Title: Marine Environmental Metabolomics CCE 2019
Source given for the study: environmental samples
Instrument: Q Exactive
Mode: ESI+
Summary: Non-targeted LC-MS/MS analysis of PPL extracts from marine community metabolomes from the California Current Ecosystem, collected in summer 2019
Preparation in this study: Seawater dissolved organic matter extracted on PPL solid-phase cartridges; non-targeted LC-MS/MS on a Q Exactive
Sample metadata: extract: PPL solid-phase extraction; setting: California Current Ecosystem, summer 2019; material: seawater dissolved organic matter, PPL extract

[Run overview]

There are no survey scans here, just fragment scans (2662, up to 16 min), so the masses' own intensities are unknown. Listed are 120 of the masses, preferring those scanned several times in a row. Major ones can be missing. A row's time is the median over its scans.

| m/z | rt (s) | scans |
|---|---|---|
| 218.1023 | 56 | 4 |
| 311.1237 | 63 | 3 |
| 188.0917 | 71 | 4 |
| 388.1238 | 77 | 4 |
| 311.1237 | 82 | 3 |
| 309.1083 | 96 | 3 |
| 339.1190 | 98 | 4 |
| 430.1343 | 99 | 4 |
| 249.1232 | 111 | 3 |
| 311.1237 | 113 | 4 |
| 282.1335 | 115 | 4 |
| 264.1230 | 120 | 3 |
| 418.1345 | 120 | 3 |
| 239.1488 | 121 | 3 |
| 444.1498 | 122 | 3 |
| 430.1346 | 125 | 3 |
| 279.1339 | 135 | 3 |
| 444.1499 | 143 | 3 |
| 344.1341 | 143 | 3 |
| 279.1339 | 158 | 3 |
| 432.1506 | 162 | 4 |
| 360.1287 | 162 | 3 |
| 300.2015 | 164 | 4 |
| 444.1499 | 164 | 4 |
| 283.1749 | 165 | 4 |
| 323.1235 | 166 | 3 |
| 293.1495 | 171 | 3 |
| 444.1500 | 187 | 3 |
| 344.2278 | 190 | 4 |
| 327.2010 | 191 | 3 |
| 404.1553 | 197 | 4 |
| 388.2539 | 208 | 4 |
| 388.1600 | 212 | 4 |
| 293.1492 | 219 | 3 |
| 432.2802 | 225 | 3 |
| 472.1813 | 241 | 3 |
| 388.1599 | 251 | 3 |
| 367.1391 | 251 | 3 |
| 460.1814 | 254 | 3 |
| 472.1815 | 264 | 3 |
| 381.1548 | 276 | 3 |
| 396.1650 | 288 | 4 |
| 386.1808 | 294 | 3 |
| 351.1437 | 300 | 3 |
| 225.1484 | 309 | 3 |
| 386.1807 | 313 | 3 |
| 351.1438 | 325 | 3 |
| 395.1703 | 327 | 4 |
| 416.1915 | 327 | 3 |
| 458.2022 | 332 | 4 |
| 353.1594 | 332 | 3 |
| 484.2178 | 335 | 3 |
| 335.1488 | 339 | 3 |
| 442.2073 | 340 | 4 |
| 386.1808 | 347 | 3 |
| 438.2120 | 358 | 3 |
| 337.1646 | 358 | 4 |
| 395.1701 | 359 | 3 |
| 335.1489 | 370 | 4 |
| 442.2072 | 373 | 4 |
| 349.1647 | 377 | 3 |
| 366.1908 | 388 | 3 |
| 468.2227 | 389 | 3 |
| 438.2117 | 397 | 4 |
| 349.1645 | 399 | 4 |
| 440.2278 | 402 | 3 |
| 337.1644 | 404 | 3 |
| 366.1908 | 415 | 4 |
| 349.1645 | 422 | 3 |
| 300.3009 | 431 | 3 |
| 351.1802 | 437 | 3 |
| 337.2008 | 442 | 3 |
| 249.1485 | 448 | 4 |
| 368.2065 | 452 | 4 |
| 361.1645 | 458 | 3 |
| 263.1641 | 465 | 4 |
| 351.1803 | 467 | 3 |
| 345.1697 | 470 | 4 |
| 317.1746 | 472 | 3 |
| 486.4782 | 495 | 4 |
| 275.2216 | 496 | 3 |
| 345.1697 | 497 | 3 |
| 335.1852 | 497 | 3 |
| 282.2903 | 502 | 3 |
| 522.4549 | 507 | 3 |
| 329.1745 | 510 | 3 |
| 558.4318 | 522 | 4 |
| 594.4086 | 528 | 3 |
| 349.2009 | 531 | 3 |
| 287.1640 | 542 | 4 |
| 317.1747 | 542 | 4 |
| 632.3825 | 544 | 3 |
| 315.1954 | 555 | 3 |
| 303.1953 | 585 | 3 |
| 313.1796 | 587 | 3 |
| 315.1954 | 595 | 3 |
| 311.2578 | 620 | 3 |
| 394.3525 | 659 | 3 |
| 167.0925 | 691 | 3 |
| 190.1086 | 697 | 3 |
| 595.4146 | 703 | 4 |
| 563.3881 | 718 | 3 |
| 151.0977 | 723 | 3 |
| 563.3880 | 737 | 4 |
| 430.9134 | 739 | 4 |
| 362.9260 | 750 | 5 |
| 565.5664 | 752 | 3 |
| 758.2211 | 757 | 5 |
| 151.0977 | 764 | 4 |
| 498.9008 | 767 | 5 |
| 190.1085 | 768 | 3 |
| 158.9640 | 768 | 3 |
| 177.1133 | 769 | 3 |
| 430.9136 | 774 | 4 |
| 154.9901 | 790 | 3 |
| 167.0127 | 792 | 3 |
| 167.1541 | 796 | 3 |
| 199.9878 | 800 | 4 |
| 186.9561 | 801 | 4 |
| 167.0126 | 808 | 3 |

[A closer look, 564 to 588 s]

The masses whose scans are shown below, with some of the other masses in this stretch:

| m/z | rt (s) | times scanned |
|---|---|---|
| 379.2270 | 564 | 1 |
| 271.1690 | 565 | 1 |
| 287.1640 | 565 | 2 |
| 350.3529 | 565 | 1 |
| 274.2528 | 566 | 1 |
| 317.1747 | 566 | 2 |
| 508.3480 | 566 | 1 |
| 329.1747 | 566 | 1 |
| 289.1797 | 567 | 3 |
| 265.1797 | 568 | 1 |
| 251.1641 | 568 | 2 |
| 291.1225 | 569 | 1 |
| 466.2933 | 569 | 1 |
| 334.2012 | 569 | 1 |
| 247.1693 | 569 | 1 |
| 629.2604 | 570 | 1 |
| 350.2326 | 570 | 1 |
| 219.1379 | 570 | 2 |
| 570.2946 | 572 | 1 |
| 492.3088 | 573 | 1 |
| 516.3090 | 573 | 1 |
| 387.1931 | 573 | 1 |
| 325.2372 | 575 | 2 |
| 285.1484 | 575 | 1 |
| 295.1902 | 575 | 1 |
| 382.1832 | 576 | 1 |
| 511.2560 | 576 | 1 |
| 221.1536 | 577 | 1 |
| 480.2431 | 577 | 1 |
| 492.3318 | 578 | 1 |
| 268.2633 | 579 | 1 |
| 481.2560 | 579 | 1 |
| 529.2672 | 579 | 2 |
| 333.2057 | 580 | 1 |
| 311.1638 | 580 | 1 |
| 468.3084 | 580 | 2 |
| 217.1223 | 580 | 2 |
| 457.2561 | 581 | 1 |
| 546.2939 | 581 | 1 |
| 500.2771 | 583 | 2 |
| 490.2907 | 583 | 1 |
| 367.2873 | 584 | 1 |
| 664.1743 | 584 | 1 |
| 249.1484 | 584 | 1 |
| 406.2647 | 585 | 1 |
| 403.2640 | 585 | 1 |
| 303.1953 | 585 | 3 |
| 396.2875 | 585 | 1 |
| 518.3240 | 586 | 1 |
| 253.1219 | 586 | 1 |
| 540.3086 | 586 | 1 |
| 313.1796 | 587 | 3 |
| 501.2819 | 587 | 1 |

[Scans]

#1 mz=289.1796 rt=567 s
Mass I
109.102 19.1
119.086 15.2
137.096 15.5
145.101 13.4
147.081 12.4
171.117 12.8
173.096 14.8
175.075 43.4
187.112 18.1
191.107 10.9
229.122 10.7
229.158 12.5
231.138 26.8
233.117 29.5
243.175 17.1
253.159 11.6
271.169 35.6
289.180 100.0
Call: Composition C18H25O3+; not identified further. Estimated probability 1.00.
Fragment ions: m/z 109.102 C8H13+ | m/z 119.086 C9H11+ | m/z 137.096 C9H13O+ | m/z 147.081 C10H11O+ | m/z 171.117 C13H15+ | m/z 173.096 C12H13O+ | m/z 175.075 C11H11O2+ | m/z 187.112 C13H15O+ | m/z 191.107 C12H15O2+ (loss of C6H10O) | m/z 229.122 C15H17O2+ (loss of C3H8O) | m/z 229.158 C16H21O+ (loss of C2H4O2) | m/z 231.138 C15H19O2+ (loss of C3H6O) | m/z 233.117 C14H17O3+ (loss of C4H8) | m/z 243.175 C17H23O+ (loss of CH2O2) | m/z 253.159 C18H21O+ (loss of 2 H2O) | m/z 271.169 C18H23O2+ (loss of H2O) | m/z 289.180 C18H25O3+ precursor
Structure candidates for C18H24O3 [M+H]+, most likely first: CC(=O)C=CC=C(C)C=CC1=C(C)C(=O)C(O)CC1(C)C (0.11) | something else (0.89)

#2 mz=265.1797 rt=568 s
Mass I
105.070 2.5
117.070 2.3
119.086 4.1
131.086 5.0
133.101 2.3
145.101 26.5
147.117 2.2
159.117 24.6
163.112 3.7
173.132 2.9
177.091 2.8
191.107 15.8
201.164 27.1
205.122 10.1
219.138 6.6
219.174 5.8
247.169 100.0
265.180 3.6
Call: Likely formula C16H24O3 ([M+H]+, ion C16H25O3+). Estimated probability 0.90.
Fragment ions: m/z 119.086 C9H11+ | m/z 131.086 C10H11+ | m/z 159.117 C12H15+ | m/z 191.107 C12H15O2+ (loss of C4H10O) | m/z 201.164 C15H21+ (loss of CH2O2 + H2O) | m/z 205.122 C13H17O2+ (loss of C3H8O) | m/z 219.138 C14H19O2+ (loss of C2H6O) | m/z 247.169 C16H23O2+ (loss of H2O) | m/z 265.180 C16H25O3+ precursor

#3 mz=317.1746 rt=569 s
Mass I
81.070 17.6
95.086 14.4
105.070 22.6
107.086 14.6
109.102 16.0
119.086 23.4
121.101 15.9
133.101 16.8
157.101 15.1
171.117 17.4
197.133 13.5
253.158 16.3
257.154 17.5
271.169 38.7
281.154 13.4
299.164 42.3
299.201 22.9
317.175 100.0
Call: Composition C19H25O4+; not identified further. Estimated probability 1.00.
Fragment ions: m/z 81.070 C6H9+ | m/z 95.086 C7H11+ | m/z 105.070 C8H9+ | m/z 107.086 C8H11+ | m/z 109.102 C8H13+ | m/z 119.086 C9H11+ | m/z 157.101 C12H13+ | m/z 171.117 C13H15+ | m/z 197.133 C15H17+ | m/z 257.154 C17H21O2+ (loss of C2H4O2) | m/z 271.169 C18H23O2+ (loss of CH2O2) | m/z 281.154 C19H21O2+ (loss of 2 H2O) | m/z 299.164 C19H23O3+ (loss of H2O) | m/z 317.175 C19H25O4+ precursor

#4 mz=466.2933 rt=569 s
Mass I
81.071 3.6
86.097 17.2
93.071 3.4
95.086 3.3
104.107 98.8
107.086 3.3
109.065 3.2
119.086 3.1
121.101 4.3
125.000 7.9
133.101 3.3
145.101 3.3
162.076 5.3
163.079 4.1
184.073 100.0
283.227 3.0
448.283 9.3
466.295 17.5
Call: LPC 14:1, C22H44NO7P, [M+H]+; lysophosphatidylcholine by its class-specific fragments.
Fragment ions: m/z 86.097 C5H12N+ | m/z 104.107 C5H14NO+ | m/z 125.000 C2H6O4P+ | m/z 162.076 C6H12NO4+ | m/z 184.073 C5H15NO4P+ | m/z 448.283 C22H43NO6P+ (loss of H2O) | m/z 466.295 C22H45NO7P+ precursor

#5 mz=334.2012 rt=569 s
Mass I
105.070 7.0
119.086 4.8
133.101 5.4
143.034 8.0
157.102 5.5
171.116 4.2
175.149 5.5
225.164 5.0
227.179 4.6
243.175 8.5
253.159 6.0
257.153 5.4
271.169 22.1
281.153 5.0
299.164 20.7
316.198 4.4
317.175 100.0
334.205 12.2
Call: Likely formula C19H24O4 ([M+NH4]+, ion C19H28NO4+).

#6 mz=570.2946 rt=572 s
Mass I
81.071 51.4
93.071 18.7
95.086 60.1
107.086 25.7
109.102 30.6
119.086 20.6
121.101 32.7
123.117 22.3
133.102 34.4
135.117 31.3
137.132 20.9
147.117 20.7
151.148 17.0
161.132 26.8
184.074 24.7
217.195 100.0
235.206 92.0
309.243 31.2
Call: Likely formula C25H44O11S ([M+NH4]+, ion C25H48NO11S+). Estimated probability 0.85.
Fragment ions: m/z 81.071 C6H9+ | m/z 93.071 C7H9+ | m/z 95.086 C7H11+ | m/z 107.086 C8H11+ | m/z 109.102 C8H13+ | m/z 119.086 C9H11+ | m/z 123.117 C9H15+ | m/z 135.117 C10H15+ | m/z 137.132 C10H17+ | m/z 147.117 C11H15+ | m/z 151.148 C11H19+ | m/z 161.132 C12H17+ | m/z 217.195 C16H25+ | m/z 235.206 C16H27O+ | m/z 309.243 C19H33O3+

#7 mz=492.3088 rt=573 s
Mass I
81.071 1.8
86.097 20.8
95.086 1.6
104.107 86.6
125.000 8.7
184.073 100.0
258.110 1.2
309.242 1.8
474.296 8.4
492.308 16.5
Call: [M+H]+ of LPC 16:2, C24H46NO7P (rule-based lipid annotation). The chain is known only by its carbons and double bonds.
Fragment ions: m/z 86.097 C5H12N+ | m/z 104.107 C5H14NO+ | m/z 125.000 C2H6O4P+ | m/z 184.073 C5H15NO4P+ | m/z 492.308 C24H47NO7P+ precursor

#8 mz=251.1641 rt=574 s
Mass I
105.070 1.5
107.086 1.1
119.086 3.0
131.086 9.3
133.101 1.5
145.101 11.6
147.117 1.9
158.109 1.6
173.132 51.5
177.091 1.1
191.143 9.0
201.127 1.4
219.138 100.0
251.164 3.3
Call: Likely formula C15H22O3 ([M+H]+, ion C15H23O3+). Estimated probability 0.96.
Fragment ions: m/z 131.086 C10H11+ | m/z 173.132 C13H17+ (loss of C2H6O3) | m/z 191.143 C13H19O+ (loss of C2H4O2) | m/z 219.138 C14H19O2+ (loss of CH4O) | m/z 251.164 C15H23O3+ precursor
Structure candidates for C15H22O3 [M+H]+, most likely first: C=C1C2CCC(C)(C)C1CCC(=O)C2C(=O)OC (0.06) | 3-(2-adamantyl)-2-(methoxymethyl)prop-2-enoic acid, COCC(=CC1C2CC3CC(C2)CC1C3)C(=O)O (0.04) | something else (0.90)

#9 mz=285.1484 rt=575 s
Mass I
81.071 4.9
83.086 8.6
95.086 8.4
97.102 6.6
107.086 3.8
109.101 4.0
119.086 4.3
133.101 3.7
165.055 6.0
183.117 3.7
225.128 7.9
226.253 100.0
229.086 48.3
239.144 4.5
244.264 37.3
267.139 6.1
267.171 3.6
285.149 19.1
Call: Composition C18H21O3+; not identified further. Much of the strong signal is not assigned to this ion.

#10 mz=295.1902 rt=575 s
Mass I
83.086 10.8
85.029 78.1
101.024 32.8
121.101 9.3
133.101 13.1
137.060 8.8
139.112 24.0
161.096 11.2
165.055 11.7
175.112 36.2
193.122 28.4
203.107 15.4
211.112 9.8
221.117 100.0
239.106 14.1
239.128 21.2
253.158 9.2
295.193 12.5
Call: Likely formula C17H26O4 ([M+H]+, ion C17H27O4+). Estimated probability 0.85.
Fragment ions: m/z 83.086 C6H11+ | m/z 85.029 C4H5O2+ | m/z 101.024 C4H5O3+ | m/z 137.060 C8H9O2+ | m/z 139.112 C9H15O+ | m/z 161.096 C11H13O+ | m/z 165.055 C9H9O3+ | m/z 175.112 C12H15O+ | m/z 193.122 C12H17O2+ | m/z 211.112 C15H15O+ | m/z 221.117 C13H17O3+ (loss of C4H10O) | m/z 239.128 C13H19O4+ (loss of C4H8) | m/z 295.193 C17H27O4+ precursor

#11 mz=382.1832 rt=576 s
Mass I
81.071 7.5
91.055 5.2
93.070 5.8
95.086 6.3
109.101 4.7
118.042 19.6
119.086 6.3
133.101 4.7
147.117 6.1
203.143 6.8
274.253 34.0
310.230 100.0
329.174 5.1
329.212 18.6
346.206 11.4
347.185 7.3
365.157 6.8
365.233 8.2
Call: Low-mass fragments fit 147.117 C11H15+, 119.086 C9H11+, 95.086 C7H11+, 93.070 C7H9+, 91.055 C7H7+, 81.071 C6H9+.

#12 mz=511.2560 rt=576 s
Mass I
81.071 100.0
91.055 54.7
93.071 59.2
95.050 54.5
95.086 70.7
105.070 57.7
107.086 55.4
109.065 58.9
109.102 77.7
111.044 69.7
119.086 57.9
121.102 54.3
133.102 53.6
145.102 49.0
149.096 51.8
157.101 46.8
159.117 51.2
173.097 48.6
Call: Tentatively the lipid SQMG 14:0 (C23H44O11S, [M+H-H2O]+). A better scan would help confirm this. Estimated probability 0.70.
Fragment ions: m/z 81.071 C6H9+ | m/z 91.055 C7H7+ | m/z 93.071 C7H9+ | m/z 95.050 C6H7O+ | m/z 95.086 C7H11+ | m/z 105.070 C8H9+ | m/z 107.086 C8H11+ | m/z 109.065 C7H9O+ | m/z 109.102 C8H13+ | m/z 111.044 C6H7O2+ | m/z 119.086 C9H11+ | m/z 149.096 C10H13O+ | m/z 157.101 C12H13+ | m/z 159.117 C12H15+ | m/z 173.097 C12H13O+

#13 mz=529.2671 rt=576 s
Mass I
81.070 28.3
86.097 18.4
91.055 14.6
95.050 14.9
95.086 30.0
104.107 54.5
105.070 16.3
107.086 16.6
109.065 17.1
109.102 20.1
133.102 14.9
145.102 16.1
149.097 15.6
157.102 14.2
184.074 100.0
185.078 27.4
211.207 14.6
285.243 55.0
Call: Low-mass fragments fit 157.102 C12H13+, 149.097 C10H13O+, 109.102 C8H13+, 109.065 C7H9O+, 107.086 C8H11+, 105.070 C8H9+, 104.107 C5H14NO+, 95.086 C7H11+, 95.050 C6H7O+, 91.055 C7H7+, 86.097 C5H12N+, 81.070 C6H9+.

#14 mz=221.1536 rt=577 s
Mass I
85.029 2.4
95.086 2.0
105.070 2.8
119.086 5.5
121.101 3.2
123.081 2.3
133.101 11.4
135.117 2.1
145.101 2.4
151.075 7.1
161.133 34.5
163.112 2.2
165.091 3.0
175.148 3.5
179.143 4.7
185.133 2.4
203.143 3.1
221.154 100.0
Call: Composition C14H21O2+; not identified further. Estimated probability 1.00.
Fragment ions: m/z 85.029 C4H5O2+ | m/z 95.086 C7H11+ | m/z 105.070 C8H9+ | m/z 119.086 C9H11+ | m/z 123.081 C8H11O+ (loss of C6H10O) | m/z 135.117 C10H15+ (loss of C4H6O2) | m/z 151.075 C9H11O2+ (loss of C5H10) | m/z 161.133 C12H17+ (loss of C2H4O2) | m/z 163.112 C11H15O+ (loss of C3H6O) | m/z 165.091 C10H13O2+ (loss of C4H8) | m/z 175.148 C13H19+ (loss of CH2O2) | m/z 179.143 C12H19O+ (loss of C2H2O) | m/z 185.133 C14H17+ (loss of 2 H2O) | m/z 203.143 C14H19O+ (loss of H2O) | m/z 221.154 C14H21O2+ precursor

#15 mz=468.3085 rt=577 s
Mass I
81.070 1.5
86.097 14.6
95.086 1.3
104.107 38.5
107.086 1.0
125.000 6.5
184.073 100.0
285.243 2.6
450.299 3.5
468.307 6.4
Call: lysophosphatidylcholine; LPC 14:0; C22H46NO7P; [M+H]+. Branching and the place of the chain on the backbone are not determined.
Fragment ions: m/z 86.097 C5H12N+ | m/z 104.107 C5H14NO+ | m/z 125.000 C2H6O4P+ | m/z 184.073 C5H15NO4P+ | m/z 468.307 C22H47NO7P+ precursor

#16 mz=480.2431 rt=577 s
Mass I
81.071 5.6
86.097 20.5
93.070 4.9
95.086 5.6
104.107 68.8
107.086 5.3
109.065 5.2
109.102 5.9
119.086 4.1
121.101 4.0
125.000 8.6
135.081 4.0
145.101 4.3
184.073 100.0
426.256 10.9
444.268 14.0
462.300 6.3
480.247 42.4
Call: Neutral losses: HCl to 444.268. Low-mass fragments fit 109.102 C8H13+, 109.065 C7H9O+, 107.086 C8H11+, 104.107 C5H14NO+, 95.086 C7H11+, 86.097 C5H12N+, 81.071 C6H9+.

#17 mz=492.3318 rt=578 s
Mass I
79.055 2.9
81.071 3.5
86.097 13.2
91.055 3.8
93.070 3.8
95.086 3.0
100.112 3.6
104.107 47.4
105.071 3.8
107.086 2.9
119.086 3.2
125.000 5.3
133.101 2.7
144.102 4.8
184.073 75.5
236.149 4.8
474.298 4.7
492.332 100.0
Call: Tentative formulas, best first: C28H46NO6+ 0.85. If C28H46NO6+: assigned product ions: 236.149 C10H22NO5+, 144.102 C7H14NO2+, 119.086 C9H11+, 105.071 C8H9+, 104.107 C5H14NO+, 100.112 C6H14N+, 93.070 C7H9+, 91.055 C7H7+, 86.097 C5H12N+, 81.071 C6H9+.

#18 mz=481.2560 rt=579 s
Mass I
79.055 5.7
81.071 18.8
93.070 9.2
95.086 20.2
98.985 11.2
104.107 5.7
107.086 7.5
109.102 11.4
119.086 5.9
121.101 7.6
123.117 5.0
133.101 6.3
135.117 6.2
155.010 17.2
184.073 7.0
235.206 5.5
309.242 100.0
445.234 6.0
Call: Composition C22H42O9P+; not identified further.

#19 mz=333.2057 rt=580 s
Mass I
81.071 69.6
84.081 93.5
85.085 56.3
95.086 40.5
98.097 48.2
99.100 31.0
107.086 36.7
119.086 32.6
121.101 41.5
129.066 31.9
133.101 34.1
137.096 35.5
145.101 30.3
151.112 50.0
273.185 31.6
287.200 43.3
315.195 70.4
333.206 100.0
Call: Neutral losses: H2O to 315.195, CH2O2 to 287.200, C2H4O2 to 273.185. Low-mass fragments fit 151.112 C10H15O+, 119.086 C9H11+, 107.086 C8H11+, 98.097 C6H12N+, 95.086 C7H11+, 84.081 C5H10N+, 81.071 C6H9+.

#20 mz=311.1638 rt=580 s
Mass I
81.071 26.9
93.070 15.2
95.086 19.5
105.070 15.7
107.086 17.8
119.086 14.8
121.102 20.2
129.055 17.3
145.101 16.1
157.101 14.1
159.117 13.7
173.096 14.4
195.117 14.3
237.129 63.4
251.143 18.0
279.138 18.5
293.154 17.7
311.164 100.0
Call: Composition C20H23O3+; not identified further. Estimated probability 1.00.
Fragment ions: m/z 81.071 C6H9+ | m/z 93.070 C7H9+ | m/z 95.086 C7H11+ | m/z 105.070 C8H9+ | m/z 107.086 C8H11+ | m/z 119.086 C9H11+ | m/z 129.055 C6H9O3+ | m/z 157.101 C12H13+ | m/z 159.117 C12H15+ | m/z 173.096 C12H13O+ | m/z 195.117 C15H15+ | m/z 237.129 C17H17O+ (loss of C3H6O2) | m/z 251.143 C18H19O+ (loss of C2H4O2) | m/z 279.138 C19H19O2+ (loss of CH4O) | m/z 293.154 C20H21O2+ (loss of H2O) | m/z 311.164 C20H23O3+ precursor
Structure candidates for C20H24O4 [M+H-H2O]+, most likely first: Crocetin, CC(C=CC=C(C)C(=O)O)=CC=CC=C(C)C=CC=C(C)C(=O)O (0.13) | something else (0.87)

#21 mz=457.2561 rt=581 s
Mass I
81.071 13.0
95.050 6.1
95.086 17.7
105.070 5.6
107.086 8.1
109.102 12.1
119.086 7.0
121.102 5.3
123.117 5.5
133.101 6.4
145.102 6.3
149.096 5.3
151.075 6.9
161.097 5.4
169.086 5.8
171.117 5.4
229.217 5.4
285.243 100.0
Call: Probably LPG 14:0, C20H41O9P, as [M+H]+. Estimated probability 0.83.
Fragment ions: m/z 81.071 C6H9+ | m/z 95.050 C6H7O+ | m/z 95.086 C7H11+ | m/z 105.070 C8H9+ | m/z 107.086 C8H11+ | m/z 109.102 C8H13+ | m/z 119.086 C9H11+ | m/z 123.117 C9H15+ | m/z 149.096 C10H13O+ | m/z 151.075 C9H11O2+ | m/z 161.097 C11H13O+ | m/z 169.086 C9H13O3+ | m/z 171.117 C13H15+ | m/z 229.217 C14H29O2+ | m/z 285.243 C17H33O3+

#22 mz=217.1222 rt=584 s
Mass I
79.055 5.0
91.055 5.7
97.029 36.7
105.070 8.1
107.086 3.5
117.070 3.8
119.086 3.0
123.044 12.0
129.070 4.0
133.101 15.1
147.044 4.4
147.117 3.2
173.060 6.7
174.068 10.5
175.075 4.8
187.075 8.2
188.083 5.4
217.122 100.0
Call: Composition C14H17O2+; not identified further. Estimated probability 1.00.
Fragment ions: m/z 79.055 C6H7+ | m/z 91.055 C7H7+ | m/z 97.029 C5H5O2+ | m/z 105.070 C8H9+ | m/z 107.086 C8H11+ | m/z 117.070 C9H9+ | m/z 119.086 C9H11+ (loss of C5H6O2) | m/z 123.044 C7H7O2+ (loss of C7H10) | m/z 129.070 C10H9+ (loss of C4H8O2) | m/z 147.044 C9H7O2+ (loss of C5H10) | m/z 147.117 C11H15+ (loss of C3H2O2) | m/z 173.060 C11H9O2+ (loss of C3H8) | m/z 174.068 C11H10O2+• | m/z 175.075 C11H11O2+ (loss of C3H6) | m/z 187.075 C12H11O2+ (loss of C2H6) | m/z 188.083 C12H12O2+• | m/z 217.122 C14H17O2+ precursor

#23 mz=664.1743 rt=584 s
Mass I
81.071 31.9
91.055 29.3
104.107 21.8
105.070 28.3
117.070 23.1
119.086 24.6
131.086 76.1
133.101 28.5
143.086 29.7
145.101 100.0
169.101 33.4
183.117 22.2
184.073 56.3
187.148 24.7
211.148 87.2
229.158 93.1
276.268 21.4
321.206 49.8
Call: Low-mass fragments fit 143.086 C11H11+, 131.086 C10H11+, 119.086 C9H11+, 117.070 C9H9+, 105.070 C8H9+, 104.107 C5H14NO+, 91.055 C7H7+, 81.071 C6H9+.

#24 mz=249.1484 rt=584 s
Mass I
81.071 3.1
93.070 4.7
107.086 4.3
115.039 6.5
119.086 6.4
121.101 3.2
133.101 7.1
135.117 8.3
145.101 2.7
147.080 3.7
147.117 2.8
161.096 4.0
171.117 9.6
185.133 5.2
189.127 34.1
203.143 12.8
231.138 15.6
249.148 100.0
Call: Composition C15H21O3+; not identified further. Estimated probability 1.00.
Fragment ions: m/z 81.071 C6H9+ | m/z 93.070 C7H9+ | m/z 107.086 C8H11+ | m/z 115.039 C5H7O3+ | m/z 119.086 C9H11+ | m/z 135.117 C10H15+ | m/z 147.080 C10H11O+ | m/z 147.117 C11H15+ | m/z 161.096 C11H13O+ (loss of C4H8O2) | m/z 171.117 C13H15+ (loss of C2H6O3) | m/z 185.133 C14H17+ (loss of CH2O2 + H2O) | m/z 189.127 C13H17O+ (loss of C2H4O2) | m/z 203.143 C14H19O+ (loss of CH2O2) | m/z 231.138 C15H19O2+ (loss of H2O) | m/z 249.148 C15H21O3+ precursor

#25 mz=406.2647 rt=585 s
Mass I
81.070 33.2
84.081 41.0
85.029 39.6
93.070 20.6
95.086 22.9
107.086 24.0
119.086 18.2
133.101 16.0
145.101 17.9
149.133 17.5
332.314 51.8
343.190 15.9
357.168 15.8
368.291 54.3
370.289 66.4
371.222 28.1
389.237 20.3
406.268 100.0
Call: Neutral losses: HCl to 370.289. Low-mass fragments fit 149.133 C11H17+, 119.086 C9H11+, 107.086 C8H11+, 95.086 C7H11+, 93.070 C7H9+, 85.029 C4H5O2+, 84.081 C5H10N+, 81.070 C6H9+.

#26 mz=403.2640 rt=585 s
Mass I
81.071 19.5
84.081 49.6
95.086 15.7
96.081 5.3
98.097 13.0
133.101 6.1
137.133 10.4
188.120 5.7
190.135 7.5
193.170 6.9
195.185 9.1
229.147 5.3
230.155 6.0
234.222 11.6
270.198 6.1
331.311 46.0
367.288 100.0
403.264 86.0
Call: Neutral losses: HCl to 367.288. Low-mass fragments fit 137.133 C10H17+, 98.097 C6H12N+, 96.081 C6H10N+, 95.086 C7H11+, 84.081 C5H10N+, 81.071 C6H9+.

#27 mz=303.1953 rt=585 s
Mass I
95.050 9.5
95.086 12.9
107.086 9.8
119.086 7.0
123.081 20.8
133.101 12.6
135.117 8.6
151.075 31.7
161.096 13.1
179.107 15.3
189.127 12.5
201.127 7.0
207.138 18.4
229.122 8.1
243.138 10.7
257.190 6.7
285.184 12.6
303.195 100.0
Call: Composition C19H27O3+; not identified further. Estimated probability 1.00.
Fragment ions: m/z 95.050 C6H7O+ | m/z 95.086 C7H11+ | m/z 107.086 C8H11+ | m/z 119.086 C9H11+ | m/z 123.081 C8H11O+ | m/z 135.117 C10H15+ | m/z 151.075 C9H11O2+ | m/z 161.096 C11H13O+ | m/z 179.107 C11H15O2+ | m/z 189.127 C13H17O+ | m/z 201.127 C14H17O+ | m/z 207.138 C13H19O2+ (loss of C6H8O) | m/z 229.122 C15H17O2+ (loss of C4H10O) | m/z 243.138 C16H19O2+ (loss of C3H8O) | m/z 303.195 C19H27O3+ precursor

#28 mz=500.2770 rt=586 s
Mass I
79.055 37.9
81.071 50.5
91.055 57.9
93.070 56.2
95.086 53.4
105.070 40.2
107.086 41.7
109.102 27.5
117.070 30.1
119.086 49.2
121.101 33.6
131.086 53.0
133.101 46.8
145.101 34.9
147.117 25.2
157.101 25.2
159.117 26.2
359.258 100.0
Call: Fragments are those of a lysophosphatidylethanolamine. Mass fits LPE 20:5, C25H42NO7P, as [M+H]+. The chain is known only by its carbons and double bonds.
Fragment ions: m/z 79.055 C6H7+ | m/z 81.071 C6H9+ | m/z 91.055 C7H7+ | m/z 93.070 C7H9+ | m/z 95.086 C7H11+ | m/z 105.070 C8H9+ | m/z 107.086 C8H11+ | m/z 109.102 C8H13+ | m/z 117.070 C9H9+ | m/z 119.086 C9H11+ | m/z 131.086 C10H11+ | m/z 147.117 C11H15+ | m/z 157.101 C12H13+ | m/z 159.117 C12H15+ | m/z 359.258 C23H35O3+

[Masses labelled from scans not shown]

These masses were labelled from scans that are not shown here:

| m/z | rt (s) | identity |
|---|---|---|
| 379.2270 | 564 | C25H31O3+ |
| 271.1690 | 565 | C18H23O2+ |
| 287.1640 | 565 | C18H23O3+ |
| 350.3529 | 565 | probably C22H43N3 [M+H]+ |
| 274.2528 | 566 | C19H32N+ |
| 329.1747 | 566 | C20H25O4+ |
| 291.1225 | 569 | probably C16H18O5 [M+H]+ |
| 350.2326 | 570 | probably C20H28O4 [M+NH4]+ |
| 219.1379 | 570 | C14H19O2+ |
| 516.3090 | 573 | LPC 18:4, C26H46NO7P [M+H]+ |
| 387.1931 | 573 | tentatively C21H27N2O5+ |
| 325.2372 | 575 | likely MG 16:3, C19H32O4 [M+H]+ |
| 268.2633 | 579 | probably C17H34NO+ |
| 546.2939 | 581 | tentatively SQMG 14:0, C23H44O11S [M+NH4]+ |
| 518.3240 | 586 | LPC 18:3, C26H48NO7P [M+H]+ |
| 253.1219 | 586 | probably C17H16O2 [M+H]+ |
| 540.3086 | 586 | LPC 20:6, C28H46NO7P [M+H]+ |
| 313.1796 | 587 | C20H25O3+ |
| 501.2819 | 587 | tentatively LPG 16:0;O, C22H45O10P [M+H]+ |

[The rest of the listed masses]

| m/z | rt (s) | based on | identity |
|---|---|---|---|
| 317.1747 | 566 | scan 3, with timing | probably [M+H]+ of the molecule that gives 334.2012 (C19H24O4) |
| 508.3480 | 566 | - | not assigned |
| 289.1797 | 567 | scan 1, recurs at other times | C18H25O3+ (perhaps background, or a peak's tail) |
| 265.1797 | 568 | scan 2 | probably C16H24O3 [M+H]+ |
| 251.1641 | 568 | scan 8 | probably C15H22O3 [M+H]+ |
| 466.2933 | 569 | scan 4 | LPC 14:1, C22H44NO7P [M+H]+ |
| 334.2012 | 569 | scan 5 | probably C19H24O4 [M+NH4]+ |
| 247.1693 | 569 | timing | probably [M+H-H2O]+ of the molecule that gives 265.1797 (C16H24O3) |
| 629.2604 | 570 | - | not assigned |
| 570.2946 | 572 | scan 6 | probably C25H44O11S [M+NH4]+ |
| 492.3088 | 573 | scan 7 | LPC 16:2, C24H46NO7P [M+H]+ |
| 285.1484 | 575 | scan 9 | probably C18H21O3+ (the spectrum may be mixed) |
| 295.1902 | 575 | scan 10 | probably C17H26O4 [M+H]+ |
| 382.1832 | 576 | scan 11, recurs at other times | not assigned (perhaps background, or a peak's tail) |
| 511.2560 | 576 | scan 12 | tentatively SQMG 14:0, C23H44O11S [M+H-H2O]+ |
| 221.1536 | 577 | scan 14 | C14H21O2+ |
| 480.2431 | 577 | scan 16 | not assigned |
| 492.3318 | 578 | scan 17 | not assigned |
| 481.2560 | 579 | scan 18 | probably C22H42O9P+ |
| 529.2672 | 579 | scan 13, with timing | probably [M+H]+ of the molecule that gives 546.2939 (tentatively SQMG 14:0) |
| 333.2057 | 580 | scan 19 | not assigned |
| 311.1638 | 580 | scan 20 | C20H23O3+ |
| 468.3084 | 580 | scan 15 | LPC 14:0, C22H46NO7P [M+H]+ |
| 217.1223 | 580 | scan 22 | C14H17O2+ |
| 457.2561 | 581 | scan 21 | likely LPG 14:0, C20H41O9P [M+H]+ |
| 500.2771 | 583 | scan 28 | LPE 20:5, C25H42NO7P [M+H]+ |
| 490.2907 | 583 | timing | probably [M+Na]+ of the molecule that gives 468.3084 (LPC 14:0) |
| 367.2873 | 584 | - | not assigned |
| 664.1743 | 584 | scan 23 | not assigned |
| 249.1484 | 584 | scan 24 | C15H21O3+ |
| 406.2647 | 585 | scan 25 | not assigned |
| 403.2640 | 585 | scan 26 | not assigned |
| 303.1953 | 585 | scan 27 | C19H27O3+ |
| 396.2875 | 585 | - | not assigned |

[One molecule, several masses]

- At 568 s, 2 masses probably come from one molecule, C16H24O3: 265.1797 [M+H]+ and 247.1693 [M+H-H2O]+.
- At 569 s, 2 masses probably come from one molecule, C19H24O4: 334.2012 [M+NH4]+ and 317.1747 [M+H]+.
- At 580 s, 2 masses probably come from one molecule, LPC 14:0 (C22H46NO7P): 468.3084 [M+H]+ and 490.2907 [M+Na]+.
- At 581 s, 2 masses probably come from one molecule, tentatively SQMG 14:0 (C23H44O11S): 546.2939 [M+NH4]+ and 529.2672 [M+H]+.